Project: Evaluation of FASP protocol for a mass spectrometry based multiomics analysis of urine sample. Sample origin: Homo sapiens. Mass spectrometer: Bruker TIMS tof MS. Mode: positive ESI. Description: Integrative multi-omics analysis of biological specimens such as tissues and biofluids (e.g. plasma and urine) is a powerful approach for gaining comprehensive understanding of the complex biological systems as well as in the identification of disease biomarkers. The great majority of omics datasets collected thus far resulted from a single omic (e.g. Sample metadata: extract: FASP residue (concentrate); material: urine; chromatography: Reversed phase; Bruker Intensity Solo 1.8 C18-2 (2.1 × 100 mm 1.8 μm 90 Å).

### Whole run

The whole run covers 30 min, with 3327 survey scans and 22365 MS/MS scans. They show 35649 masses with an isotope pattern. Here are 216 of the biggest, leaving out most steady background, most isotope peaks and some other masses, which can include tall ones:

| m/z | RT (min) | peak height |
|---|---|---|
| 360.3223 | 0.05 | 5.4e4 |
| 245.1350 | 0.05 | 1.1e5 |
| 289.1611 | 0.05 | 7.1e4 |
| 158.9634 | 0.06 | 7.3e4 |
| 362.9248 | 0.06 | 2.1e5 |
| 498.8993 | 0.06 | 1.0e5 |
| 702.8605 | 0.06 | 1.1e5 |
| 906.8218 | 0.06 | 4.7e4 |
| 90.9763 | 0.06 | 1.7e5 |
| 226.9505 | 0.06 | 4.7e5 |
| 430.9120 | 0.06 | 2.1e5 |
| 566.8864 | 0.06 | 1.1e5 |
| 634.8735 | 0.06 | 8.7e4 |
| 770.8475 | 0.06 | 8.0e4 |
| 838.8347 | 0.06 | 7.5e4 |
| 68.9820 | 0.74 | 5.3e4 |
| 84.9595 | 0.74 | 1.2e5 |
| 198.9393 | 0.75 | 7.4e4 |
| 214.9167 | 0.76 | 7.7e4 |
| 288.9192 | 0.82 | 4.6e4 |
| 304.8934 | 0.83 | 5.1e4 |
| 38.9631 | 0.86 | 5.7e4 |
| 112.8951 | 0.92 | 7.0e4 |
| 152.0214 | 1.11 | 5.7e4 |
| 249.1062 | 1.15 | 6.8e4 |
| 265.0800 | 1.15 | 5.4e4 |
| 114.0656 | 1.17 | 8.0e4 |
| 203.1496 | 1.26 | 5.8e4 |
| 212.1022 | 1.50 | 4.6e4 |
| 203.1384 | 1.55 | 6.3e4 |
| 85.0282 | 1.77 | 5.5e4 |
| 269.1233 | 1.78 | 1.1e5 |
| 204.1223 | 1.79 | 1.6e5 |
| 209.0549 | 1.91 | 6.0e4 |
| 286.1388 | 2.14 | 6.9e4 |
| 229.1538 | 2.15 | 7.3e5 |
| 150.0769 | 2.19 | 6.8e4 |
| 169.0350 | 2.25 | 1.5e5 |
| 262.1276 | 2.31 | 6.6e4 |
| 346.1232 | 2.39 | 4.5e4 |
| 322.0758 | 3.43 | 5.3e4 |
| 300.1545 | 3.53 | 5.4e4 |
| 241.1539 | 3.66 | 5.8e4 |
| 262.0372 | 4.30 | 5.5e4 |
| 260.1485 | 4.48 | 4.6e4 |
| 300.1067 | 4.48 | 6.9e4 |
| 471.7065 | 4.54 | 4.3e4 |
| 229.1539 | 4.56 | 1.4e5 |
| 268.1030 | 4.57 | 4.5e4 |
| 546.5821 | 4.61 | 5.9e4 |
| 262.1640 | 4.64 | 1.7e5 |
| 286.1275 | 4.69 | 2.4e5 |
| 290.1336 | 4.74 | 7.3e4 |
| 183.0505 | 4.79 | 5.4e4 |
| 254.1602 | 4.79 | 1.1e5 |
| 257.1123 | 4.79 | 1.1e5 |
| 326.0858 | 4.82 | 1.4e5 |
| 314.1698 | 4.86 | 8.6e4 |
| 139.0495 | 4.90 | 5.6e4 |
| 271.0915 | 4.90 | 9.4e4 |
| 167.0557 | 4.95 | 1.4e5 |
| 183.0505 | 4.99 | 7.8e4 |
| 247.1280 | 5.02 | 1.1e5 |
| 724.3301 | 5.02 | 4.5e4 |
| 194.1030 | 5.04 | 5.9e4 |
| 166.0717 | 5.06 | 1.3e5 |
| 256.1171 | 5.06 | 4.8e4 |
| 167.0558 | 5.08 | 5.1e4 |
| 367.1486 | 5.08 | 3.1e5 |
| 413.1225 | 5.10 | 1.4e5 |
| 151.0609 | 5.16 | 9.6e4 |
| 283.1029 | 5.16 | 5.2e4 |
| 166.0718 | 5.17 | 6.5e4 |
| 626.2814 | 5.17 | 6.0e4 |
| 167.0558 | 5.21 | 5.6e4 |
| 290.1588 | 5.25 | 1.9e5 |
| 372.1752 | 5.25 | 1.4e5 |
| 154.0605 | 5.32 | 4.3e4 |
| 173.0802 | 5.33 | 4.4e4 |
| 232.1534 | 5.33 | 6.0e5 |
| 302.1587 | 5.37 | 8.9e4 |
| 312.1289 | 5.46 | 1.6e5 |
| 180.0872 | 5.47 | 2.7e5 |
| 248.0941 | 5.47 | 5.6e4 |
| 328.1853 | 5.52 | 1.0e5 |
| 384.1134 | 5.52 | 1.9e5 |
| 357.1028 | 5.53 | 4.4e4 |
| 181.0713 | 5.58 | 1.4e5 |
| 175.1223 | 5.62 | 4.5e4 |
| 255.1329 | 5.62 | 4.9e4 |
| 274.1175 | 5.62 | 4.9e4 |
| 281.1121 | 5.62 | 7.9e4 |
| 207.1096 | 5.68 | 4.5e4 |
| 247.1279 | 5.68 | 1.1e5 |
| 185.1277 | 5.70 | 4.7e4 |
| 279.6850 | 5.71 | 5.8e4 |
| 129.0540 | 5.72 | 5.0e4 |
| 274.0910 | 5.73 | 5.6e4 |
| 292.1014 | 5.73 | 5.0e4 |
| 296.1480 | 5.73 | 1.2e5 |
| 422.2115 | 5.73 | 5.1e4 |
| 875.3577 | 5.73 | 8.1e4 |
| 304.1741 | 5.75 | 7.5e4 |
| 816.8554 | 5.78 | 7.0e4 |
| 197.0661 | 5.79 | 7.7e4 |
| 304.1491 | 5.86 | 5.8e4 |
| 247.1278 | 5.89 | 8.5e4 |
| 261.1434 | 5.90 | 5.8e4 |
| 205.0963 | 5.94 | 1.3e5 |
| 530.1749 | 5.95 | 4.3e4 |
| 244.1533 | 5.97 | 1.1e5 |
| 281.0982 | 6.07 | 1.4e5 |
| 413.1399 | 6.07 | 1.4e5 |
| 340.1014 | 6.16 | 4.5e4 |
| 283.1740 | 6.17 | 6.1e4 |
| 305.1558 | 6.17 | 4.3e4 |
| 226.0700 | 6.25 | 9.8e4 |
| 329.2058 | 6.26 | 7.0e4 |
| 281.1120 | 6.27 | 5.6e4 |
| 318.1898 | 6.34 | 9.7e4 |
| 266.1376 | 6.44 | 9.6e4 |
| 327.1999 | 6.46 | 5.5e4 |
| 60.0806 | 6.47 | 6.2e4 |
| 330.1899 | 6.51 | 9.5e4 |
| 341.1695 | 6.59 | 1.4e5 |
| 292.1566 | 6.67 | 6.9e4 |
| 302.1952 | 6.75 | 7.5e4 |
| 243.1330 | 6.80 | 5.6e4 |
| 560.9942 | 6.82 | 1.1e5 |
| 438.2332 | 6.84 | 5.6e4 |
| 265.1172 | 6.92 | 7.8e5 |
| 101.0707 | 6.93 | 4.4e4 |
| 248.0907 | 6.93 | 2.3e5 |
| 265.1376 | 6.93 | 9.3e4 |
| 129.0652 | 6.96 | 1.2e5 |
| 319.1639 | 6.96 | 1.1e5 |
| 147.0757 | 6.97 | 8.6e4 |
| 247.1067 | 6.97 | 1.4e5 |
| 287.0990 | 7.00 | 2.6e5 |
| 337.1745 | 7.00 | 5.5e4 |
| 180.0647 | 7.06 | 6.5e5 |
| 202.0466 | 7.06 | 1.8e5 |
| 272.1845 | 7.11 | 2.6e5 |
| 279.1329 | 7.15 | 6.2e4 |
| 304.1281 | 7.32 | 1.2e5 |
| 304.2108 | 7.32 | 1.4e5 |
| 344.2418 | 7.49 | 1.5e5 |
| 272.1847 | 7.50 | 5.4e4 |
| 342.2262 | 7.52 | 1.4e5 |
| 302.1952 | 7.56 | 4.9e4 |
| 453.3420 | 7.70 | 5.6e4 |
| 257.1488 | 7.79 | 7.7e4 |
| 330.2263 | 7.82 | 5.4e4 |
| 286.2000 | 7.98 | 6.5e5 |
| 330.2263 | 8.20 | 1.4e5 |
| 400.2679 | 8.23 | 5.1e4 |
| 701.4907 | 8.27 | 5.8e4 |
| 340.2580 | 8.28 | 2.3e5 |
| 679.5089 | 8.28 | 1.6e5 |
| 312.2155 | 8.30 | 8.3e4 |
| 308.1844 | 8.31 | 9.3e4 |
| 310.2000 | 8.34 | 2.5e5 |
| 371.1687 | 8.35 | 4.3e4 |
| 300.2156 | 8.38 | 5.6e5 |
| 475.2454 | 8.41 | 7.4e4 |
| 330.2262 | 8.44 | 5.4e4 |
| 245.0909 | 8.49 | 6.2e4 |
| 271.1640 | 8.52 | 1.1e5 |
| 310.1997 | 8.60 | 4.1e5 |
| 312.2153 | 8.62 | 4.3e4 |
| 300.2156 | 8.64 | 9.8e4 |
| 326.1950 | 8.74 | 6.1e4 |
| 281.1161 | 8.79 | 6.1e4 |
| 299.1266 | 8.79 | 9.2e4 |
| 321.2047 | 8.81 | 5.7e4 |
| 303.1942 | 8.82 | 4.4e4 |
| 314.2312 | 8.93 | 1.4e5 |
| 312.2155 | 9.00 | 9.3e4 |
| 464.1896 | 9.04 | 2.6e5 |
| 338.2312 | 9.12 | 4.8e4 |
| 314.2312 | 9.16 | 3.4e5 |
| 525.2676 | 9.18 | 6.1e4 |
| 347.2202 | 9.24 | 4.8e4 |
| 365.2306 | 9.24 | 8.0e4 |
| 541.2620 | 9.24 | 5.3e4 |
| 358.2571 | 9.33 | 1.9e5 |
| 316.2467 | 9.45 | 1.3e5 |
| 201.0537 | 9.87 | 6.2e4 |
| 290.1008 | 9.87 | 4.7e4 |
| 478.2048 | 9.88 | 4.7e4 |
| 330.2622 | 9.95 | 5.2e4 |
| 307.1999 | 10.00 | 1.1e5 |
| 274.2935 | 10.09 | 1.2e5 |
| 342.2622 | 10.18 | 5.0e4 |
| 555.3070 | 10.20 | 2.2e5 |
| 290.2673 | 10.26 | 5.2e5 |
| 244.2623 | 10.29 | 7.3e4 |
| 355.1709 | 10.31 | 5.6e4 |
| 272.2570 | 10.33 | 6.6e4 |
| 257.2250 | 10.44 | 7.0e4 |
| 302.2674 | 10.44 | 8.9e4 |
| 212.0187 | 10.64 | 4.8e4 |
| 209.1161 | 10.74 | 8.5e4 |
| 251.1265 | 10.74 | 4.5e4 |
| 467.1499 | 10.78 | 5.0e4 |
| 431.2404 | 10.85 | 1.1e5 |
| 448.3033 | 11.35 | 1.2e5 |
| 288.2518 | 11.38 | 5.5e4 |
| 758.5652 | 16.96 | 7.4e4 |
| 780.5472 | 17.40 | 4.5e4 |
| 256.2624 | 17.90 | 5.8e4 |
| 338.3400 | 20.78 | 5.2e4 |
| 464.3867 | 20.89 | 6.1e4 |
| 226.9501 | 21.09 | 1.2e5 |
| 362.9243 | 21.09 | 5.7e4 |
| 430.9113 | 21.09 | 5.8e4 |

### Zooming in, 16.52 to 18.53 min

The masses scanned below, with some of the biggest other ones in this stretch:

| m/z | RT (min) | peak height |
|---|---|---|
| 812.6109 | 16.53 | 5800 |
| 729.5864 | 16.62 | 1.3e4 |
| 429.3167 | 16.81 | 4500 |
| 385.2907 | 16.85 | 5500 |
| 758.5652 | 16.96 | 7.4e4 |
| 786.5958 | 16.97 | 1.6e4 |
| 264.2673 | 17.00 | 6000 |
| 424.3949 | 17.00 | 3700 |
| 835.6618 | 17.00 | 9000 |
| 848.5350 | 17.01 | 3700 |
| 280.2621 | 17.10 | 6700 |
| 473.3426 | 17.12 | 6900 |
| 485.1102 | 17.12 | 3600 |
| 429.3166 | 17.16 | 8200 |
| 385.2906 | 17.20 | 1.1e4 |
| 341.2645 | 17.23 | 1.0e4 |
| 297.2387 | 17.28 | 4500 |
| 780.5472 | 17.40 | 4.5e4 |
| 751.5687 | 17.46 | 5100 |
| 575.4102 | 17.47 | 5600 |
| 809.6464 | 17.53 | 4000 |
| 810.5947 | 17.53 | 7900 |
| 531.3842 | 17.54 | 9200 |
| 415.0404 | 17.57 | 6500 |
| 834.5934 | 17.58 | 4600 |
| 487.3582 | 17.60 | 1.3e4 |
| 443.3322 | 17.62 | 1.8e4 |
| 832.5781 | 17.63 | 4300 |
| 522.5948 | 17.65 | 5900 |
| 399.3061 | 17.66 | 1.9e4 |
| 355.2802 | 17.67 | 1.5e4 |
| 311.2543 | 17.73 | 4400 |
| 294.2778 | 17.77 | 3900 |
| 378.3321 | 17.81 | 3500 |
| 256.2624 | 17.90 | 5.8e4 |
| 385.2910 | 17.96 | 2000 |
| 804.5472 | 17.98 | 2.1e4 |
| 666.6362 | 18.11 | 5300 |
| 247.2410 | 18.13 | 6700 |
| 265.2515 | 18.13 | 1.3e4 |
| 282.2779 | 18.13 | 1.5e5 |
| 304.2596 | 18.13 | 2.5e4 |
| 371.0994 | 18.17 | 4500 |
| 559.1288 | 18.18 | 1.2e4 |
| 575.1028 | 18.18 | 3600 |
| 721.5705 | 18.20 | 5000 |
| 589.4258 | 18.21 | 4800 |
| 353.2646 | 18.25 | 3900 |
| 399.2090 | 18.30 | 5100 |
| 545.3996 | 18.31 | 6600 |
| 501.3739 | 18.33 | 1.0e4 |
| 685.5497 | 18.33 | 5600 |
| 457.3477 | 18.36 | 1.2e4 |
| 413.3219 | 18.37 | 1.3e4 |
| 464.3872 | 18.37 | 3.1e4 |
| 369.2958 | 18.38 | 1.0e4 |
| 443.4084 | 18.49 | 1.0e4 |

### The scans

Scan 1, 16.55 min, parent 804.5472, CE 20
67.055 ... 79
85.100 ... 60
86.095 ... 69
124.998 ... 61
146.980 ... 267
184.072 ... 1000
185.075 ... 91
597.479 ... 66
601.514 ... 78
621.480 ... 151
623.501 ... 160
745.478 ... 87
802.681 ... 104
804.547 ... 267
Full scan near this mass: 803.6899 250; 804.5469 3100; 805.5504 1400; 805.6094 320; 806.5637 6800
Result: Likely the lipid PC 38:7 (C46H78NO8P, [M+H]+). A better scan would help confirm this. Estimated probability 0.88.
Peak formulas, by exact mass: 67.055 C5H7+ | 85.100 C6H13+ | 184.072 C5H15NO4P+ | 745.478 C43H70O8P+ (loss of C3H9N) | 804.547 C46H79NO8P+ (precursor)

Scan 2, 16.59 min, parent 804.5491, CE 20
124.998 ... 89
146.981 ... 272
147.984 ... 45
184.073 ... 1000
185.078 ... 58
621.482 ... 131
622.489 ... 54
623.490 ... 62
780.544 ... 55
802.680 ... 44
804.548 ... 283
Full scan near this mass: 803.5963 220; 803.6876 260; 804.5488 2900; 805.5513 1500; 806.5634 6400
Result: Likely the lipid PC 38:7 (C46H78NO8P, [M+H]+). A better scan would help confirm this. Estimated probability 0.70.
Peak formulas, by exact mass: 184.073 C5H15NO4P+ | 621.482 C34H70O7P+ (loss of C12H9NO) | 804.548 C46H79NO8P+ (precursor)

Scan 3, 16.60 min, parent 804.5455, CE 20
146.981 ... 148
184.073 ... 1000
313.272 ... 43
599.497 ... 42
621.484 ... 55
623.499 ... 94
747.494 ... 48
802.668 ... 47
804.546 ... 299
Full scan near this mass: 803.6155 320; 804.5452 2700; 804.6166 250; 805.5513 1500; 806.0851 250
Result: Likely the lipid PC 38:7 (C46H78NO8P, [M+H]+). Estimated probability 0.86.
Peak formulas, by exact mass: 184.073 C5H15NO4P+ | 313.272 C19H37O3+ | 747.494 C43H72O8P+ (loss of C3H7N) | 804.546 C46H79NO8P+ (precursor)

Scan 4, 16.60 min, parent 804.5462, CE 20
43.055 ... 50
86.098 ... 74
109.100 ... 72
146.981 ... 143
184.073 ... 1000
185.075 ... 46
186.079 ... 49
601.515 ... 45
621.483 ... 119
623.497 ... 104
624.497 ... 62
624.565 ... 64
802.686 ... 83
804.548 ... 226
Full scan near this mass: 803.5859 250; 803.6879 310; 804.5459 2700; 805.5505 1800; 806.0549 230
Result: Ion formula C44H80NNaO8P+; adduct and structure open. Estimated probability 0.96. Likely class: Glycerophospholipids. A better scan would help confirm this.
Peak formulas, by exact mass: 43.055 C3H7+ | 109.100 C8H13+ | 146.981 C2H5NaO4P+ | 624.497 C40H66NO4+ | 624.565 C40H75NNaO2+ (loss of C4H5O6P) | 804.548 C44H80NNaO8P+ (precursor)

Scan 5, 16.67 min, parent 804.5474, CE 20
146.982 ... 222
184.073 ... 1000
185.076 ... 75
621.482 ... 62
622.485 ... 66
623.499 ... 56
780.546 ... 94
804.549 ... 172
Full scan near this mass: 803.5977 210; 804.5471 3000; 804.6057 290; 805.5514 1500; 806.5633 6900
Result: Likely the lipid PC 38:7 (C46H78NO8P, [M+H]+). Estimated probability 0.88.
Peak formulas, by exact mass: 184.073 C5H15NO4P+ | 621.482 C34H70O7P+ (loss of C12H9NO) | 804.549 C46H79NO8P+ (precursor)

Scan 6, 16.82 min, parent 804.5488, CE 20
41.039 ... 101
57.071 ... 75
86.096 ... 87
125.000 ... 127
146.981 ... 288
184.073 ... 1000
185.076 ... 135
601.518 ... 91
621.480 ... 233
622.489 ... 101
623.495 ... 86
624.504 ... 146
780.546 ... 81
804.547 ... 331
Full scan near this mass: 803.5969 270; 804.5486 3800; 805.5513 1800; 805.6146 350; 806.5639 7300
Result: Lipid PC 38:7 (C46H78NO8P, [M+H]+); chains and positions are not fixed. Estimated probability 0.90.
Peak formulas, by exact mass: 41.039 C3H5+ | 57.071 C4H9+ | 86.096 C5H12N+ | 184.073 C5H15NO4P+ | 601.518 C39H69O4+ | 804.547 C46H79NO8P+ (precursor)

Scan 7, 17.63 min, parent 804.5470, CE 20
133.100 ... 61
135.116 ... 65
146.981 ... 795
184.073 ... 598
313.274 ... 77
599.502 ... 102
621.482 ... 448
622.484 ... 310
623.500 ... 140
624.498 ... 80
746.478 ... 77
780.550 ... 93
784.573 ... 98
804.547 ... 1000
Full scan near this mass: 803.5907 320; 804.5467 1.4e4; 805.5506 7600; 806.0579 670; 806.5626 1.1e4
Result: Tentative composition C46H79NO8P+. Estimated probability 0.65. Likely class: Glycerophospholipids.
Peak formulas, by exact mass: 135.116 C10H15+ | 184.073 C5H15NO4P+ | 599.502 C39H67O4+ | 621.482 C34H70O7P+ (loss of C12H9NO) | 624.498 C40H66NO4+ (loss of C6H13O4P) | 804.547 C46H79NO8P+ (precursor)

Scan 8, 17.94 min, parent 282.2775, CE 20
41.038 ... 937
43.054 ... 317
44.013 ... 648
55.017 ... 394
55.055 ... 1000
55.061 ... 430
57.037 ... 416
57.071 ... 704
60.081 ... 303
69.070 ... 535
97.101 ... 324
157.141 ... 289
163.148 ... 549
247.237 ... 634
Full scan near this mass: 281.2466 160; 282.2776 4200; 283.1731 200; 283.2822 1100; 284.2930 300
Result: Ion formula C18H36NO+; adduct and structure open. Estimated probability 0.96.
Peak formulas, by exact mass: 41.038 C3H5+ | 43.054 C3H7+ | 44.013 CH2NO+ | 55.017 C3H3O+ | 55.055 C4H7+ | 60.081 C3H10N+ | 69.070 C5H9+ | 97.101 C7H13+ (loss of C11H23NO)

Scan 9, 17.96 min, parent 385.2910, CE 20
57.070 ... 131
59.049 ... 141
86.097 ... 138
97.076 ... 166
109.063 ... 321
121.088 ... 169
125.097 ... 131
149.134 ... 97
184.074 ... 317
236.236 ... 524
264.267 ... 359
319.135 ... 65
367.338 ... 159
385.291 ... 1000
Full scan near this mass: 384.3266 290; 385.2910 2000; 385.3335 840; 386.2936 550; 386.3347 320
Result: Low-mass fragments fit 86.097 C5H12N+, 59.049 C3H7O+, 57.070 C4H9+. Formula: undetermined. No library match.

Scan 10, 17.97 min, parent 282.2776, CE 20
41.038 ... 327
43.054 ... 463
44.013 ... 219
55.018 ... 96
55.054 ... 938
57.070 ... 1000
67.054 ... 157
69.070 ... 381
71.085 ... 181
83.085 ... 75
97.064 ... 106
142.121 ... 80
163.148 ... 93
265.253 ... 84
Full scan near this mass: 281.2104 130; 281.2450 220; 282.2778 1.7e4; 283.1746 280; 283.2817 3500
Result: C18H36NO+; most likely C18H35NO as [M+H]+. No structure assigned. Estimated probability 0.92.
Peak formulas, by exact mass: 41.038 C3H5+ | 43.054 C3H7+ | 44.013 CH2NO+ | 55.018 C3H3O+ | 55.054 C4H7+ | 57.070 C4H9+ | 67.054 C5H7+ | 69.070 C5H9+ | 71.085 C5H11+ | 83.085 C6H11+ (loss of C12H25NO) | 97.064 C6H9O+ (loss of C12H27N) | 142.121 C8H16NO+ (loss of C10H20)

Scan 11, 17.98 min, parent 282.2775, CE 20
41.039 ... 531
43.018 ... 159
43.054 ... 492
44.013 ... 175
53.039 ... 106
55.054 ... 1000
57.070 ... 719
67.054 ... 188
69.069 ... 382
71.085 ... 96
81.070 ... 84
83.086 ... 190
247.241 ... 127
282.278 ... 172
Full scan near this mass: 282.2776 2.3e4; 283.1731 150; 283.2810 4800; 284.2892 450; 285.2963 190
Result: C18H36NO+; most likely C18H35NO as [M+H]+. No structure assigned. Estimated probability 0.92.
Peak formulas, by exact mass: 41.039 C3H5+ | 43.018 C2H3O+ | 43.054 C3H7+ | 44.013 CH2NO+ | 53.039 C4H5+ | 55.054 C4H7+ | 57.070 C4H9+ | 67.054 C5H7+ | 69.069 C5H9+ | 71.085 C5H11+ | 81.070 C6H9+ | 83.086 C6H11+ (loss of C12H25NO) | 247.241 C18H31+ (loss of H2O + NH3) | 282.278 C18H36NO+ (precursor)

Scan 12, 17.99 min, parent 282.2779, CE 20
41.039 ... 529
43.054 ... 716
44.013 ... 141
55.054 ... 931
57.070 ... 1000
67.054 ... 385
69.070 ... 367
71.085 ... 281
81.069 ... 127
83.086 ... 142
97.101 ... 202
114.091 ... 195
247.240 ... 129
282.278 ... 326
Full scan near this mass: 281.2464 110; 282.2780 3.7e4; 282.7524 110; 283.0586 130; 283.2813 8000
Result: C18H36NO+; most likely C18H35NO as [M+H]+. No structure assigned. Estimated probability 0.91.
Peak formulas, by exact mass: 41.039 C3H5+ | 43.054 C3H7+ | 44.013 CH2NO+ | 55.054 C4H7+ | 57.070 C4H9+ | 67.054 C5H7+ | 69.070 C5H9+ | 71.085 C5H11+ | 81.069 C6H9+ | 83.086 C6H11+ (loss of C12H25NO) | 97.101 C7H13+ (loss of C11H23NO) | 114.091 C6H12NO+ (loss of C12H24) | 247.240 C18H31+ (loss of H2O + NH3) | 282.278 C18H36NO+ (precursor)

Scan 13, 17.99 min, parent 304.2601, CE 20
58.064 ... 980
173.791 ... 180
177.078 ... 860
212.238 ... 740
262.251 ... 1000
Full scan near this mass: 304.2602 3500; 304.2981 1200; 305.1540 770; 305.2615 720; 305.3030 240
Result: Elutes with scan 10, and the two masses fit one molecule, C18H35NO, as [M+H]+ there and [M+Na]+ here. The ion is then C18H35NNaO+.
Peak formulas, by exact mass: 58.064 C3H8N+ | 262.251 C18H32N+

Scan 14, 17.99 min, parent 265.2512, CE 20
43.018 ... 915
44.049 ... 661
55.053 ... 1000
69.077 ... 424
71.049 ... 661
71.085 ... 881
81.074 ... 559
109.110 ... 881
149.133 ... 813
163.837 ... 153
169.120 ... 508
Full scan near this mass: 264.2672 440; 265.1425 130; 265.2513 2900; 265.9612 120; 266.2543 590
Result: Comes out with scan 8, and together they fit one molecule, C18H32O, as [M+NH4]+ there and [M+H]+ here. That would make the ion C18H33O+.
Peak formulas, by exact mass: 43.018 C2H3O+ | 55.053 C4H7+ | 71.049 C4H7O+ (loss of C14H26) | 71.085 C5H11+ (loss of C13H22O) | 149.133 C11H17+ (loss of C7H16O)

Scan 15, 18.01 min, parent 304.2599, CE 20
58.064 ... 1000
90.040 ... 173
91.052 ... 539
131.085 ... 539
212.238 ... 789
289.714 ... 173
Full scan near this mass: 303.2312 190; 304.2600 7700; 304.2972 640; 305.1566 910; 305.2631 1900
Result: Elutes with scan 10, and the two masses fit one molecule, C18H35NO, as [M+H]+ there and [M+Na]+ here. The ion is then C18H35NNaO+.

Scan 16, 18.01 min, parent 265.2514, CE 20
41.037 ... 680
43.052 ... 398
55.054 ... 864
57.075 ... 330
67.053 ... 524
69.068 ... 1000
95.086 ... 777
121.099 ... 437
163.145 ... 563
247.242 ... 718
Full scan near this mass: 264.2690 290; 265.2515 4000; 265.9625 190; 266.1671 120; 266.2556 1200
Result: Elutes with scan 8, and the two masses fit one molecule, C18H32O, as [M+NH4]+ there and [M+H]+ here. That would make the ion C18H33O+.

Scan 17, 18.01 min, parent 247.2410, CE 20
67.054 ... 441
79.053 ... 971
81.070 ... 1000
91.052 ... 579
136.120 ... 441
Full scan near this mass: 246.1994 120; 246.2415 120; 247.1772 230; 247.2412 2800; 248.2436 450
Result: Elutes with scan 11, whose fragments include this mass, so it may be a piece formed before the scan. Without that clue: Ion formula C18H31+; adduct and structure open. Much of the strong signal is not assigned to this ion.

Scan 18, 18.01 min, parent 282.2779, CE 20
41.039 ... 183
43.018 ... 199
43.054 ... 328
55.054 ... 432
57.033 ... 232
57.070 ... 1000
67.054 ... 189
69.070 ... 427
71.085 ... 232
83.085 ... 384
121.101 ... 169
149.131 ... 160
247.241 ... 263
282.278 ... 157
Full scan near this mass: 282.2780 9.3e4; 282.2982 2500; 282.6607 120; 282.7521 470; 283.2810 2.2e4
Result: C18H36NO+; most likely C18H35NO as [M+H]+. No structure assigned. Estimated probability 0.83.
Peak formulas, by exact mass: 41.039 C3H5+ | 43.018 C2H3O+ | 43.054 C3H7+ | 55.054 C4H7+ | 57.033 C3H5O+ | 57.070 C4H9+ | 67.054 C5H7+ | 69.070 C5H9+ | 71.085 C5H11+ | 83.085 C6H11+ (loss of C12H25NO) | 121.101 C9H13+ | 149.131 C11H17+ | 247.241 C18H31+ (loss of H2O + NH3) | 282.278 C18H36NO+ (precursor)

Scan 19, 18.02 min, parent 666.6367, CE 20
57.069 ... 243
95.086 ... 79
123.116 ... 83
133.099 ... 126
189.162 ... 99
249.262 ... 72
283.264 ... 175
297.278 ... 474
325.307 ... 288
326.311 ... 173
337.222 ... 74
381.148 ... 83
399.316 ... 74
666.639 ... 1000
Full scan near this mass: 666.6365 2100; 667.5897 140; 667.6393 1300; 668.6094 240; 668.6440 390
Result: Tentative composition C42H84NO4+.

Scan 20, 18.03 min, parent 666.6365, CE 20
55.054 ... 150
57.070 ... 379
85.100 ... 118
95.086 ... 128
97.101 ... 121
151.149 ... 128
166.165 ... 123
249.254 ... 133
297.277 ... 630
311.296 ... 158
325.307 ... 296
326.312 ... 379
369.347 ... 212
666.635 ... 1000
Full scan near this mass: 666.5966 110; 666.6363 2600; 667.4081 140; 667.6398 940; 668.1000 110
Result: Tentative composition C42H84NO4+.

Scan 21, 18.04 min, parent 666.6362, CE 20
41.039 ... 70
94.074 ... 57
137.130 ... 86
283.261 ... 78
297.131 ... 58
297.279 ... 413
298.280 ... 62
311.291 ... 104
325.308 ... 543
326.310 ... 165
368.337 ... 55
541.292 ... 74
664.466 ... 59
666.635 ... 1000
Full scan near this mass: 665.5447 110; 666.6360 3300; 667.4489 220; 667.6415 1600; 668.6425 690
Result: Tentative composition C42H84NO4+. Estimated probability 0.58.
Peak formulas, by exact mass: 41.039 C3H5+ | 283.261 C18H35O2+ | 297.279 C19H37O2+ | 325.308 C21H41O2+ | 666.635 C42H84NO4+ (precursor)

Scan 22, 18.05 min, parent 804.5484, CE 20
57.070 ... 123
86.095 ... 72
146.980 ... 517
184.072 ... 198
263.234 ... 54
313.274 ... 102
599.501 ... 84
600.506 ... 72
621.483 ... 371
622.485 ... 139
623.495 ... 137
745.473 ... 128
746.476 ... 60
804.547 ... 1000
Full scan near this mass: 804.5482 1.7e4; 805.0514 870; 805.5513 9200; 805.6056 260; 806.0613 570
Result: Tentative composition C46H79NO8P+.

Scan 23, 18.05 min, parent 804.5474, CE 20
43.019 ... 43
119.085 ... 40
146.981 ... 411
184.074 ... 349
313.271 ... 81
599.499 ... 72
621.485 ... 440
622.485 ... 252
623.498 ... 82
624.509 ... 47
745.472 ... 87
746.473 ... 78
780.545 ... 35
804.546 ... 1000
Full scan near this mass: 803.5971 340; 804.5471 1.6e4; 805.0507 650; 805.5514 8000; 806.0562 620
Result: C44H80NNaO8P+; most likely C44H80NO8P as [M+Na]+. No structure assigned. Estimated probability 0.79. Likely class: Glycerophospholipids.
Peak formulas, by exact mass: 43.019 C2H3O+ | 119.085 C9H11+ | 146.981 C2H5NaO4P+ | 746.473 C40H70NNaO8P+ (loss of C4H10) | 804.546 C44H80NNaO8P+ (precursor)

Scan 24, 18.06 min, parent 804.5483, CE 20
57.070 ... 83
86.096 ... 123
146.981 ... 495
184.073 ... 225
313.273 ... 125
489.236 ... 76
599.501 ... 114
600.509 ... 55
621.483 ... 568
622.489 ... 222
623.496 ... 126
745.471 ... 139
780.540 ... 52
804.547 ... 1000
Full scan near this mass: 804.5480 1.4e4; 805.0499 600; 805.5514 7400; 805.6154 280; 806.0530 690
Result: Tentatively the lipid PC 38:7 (C46H78NO8P, [M+H]+). Estimated probability 0.63.
Peak formulas, by exact mass: 57.070 C4H9+ | 86.096 C5H12N+ | 184.073 C5H15NO4P+ | 313.273 C19H37O3+ | 599.501 C39H67O4+ | 600.509 C35H71NO4P+ | 621.483 C34H70O7P+ (loss of C12H9NO) | 804.547 C46H79NO8P+ (precursor)

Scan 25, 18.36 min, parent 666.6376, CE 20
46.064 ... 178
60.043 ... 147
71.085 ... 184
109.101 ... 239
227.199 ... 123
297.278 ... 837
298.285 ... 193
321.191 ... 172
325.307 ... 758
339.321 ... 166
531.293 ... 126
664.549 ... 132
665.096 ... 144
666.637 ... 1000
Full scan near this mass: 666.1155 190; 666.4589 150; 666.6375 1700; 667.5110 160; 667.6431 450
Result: Tentative composition C42H84NO4+. A better scan would help confirm this.

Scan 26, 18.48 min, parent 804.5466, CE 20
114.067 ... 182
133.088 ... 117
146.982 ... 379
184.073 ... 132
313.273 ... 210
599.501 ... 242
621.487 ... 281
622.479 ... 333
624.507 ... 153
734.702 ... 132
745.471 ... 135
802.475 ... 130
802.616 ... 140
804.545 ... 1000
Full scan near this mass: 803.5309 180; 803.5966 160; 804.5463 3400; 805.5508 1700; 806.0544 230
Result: Tentative composition C44H80NNaO8P+. Estimated probability 0.64. Likely class: Glycerophospholipids.
Peak formulas, by exact mass: 146.982 C2H5NaO4P+ | 313.273 C19H37O3+ | 599.501 C39H67O4+ | 621.487 C41H65O4+ | 804.545 C44H80NNaO8P+ (precursor)

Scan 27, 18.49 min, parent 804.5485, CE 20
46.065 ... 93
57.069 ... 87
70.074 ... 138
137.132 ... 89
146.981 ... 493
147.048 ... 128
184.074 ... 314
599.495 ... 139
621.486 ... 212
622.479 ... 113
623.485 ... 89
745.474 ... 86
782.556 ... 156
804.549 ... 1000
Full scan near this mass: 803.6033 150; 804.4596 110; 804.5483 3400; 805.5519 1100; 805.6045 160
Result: Tentative composition C44H80NNaO8P+. Estimated probability 0.52.
Peak formulas, by exact mass: 46.065 C2H8N+ | 57.069 C4H9+ | 137.132 C10H17+ | 146.981 C2H5NaO4P+ | 621.486 C41H65O4+ | 745.474 C41H71NaO8P+ (loss of C3H9N) | 804.549 C44H80NNaO8P+ (precursor)

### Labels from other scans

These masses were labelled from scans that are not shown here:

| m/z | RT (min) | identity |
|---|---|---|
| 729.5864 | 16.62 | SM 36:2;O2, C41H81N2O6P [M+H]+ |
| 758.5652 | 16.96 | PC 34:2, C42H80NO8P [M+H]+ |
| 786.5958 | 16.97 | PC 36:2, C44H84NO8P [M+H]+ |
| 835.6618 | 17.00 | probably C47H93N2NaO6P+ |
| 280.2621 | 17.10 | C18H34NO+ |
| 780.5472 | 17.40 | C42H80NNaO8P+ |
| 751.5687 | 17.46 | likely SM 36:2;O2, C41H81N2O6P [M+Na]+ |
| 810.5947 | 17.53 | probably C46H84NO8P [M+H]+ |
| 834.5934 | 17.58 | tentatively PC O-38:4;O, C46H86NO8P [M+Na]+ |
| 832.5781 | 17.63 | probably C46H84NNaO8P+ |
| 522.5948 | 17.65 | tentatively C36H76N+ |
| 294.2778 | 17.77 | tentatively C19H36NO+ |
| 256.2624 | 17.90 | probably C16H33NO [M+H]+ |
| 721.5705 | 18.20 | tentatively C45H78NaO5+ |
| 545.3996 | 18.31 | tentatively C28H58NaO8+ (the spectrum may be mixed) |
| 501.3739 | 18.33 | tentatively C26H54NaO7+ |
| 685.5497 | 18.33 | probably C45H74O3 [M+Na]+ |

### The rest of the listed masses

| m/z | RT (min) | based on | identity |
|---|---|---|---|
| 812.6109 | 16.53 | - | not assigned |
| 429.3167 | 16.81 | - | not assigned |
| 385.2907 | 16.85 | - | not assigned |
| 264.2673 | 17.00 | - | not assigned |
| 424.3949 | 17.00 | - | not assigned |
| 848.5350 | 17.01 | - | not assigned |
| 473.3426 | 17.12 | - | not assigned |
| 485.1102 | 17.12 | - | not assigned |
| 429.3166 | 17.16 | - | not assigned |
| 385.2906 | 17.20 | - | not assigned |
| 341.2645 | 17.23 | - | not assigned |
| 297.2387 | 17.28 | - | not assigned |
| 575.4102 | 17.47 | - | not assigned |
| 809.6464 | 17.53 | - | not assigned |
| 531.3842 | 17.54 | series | likely a PEG-type polymer or detergent, one of a series 44.026 Da apart in neutral mass |
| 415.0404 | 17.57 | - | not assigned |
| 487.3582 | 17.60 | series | likely a PEG-type polymer or detergent, one of a series 44.026 Da apart in neutral mass |
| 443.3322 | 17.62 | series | likely a PEG-type polymer or detergent, one of a series 44.026 Da apart in neutral mass |
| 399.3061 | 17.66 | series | likely a PEG-type polymer or detergent, one of a series 44.026 Da apart in neutral mass |
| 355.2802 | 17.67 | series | likely a PEG-type polymer or detergent, one of a series 44.026 Da apart in neutral mass |
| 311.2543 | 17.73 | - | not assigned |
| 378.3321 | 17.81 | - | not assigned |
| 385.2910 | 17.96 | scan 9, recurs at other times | not assigned (perhaps background, or a peak's tail) |
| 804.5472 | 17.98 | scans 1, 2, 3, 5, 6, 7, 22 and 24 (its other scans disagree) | likely PC 38:7, C46H78NO8P [M+H]+ |
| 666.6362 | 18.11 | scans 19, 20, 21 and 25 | tentatively C42H84NO4+ |
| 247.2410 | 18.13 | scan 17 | probably C18H31+ (the spectrum may be mixed) |
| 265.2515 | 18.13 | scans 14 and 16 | tentatively C18H33O+ |
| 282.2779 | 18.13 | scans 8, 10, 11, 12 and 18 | probably C18H35NO [M+H]+ |
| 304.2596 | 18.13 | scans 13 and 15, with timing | probably [M+Na]+ of the molecule that gives 282.2779 (C18H35NO) |
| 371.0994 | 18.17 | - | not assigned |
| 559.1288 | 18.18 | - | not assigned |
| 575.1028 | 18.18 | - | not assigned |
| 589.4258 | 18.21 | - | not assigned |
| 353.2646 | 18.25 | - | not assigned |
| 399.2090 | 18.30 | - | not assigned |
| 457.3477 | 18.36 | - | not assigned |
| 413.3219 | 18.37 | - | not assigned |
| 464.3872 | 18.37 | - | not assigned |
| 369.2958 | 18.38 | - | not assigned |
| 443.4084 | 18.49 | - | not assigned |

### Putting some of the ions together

- At 18.13 min, 2 masses probably come from one molecule, C18H35NO: 282.2779 [M+H]+ and 304.2596 [M+Na]+.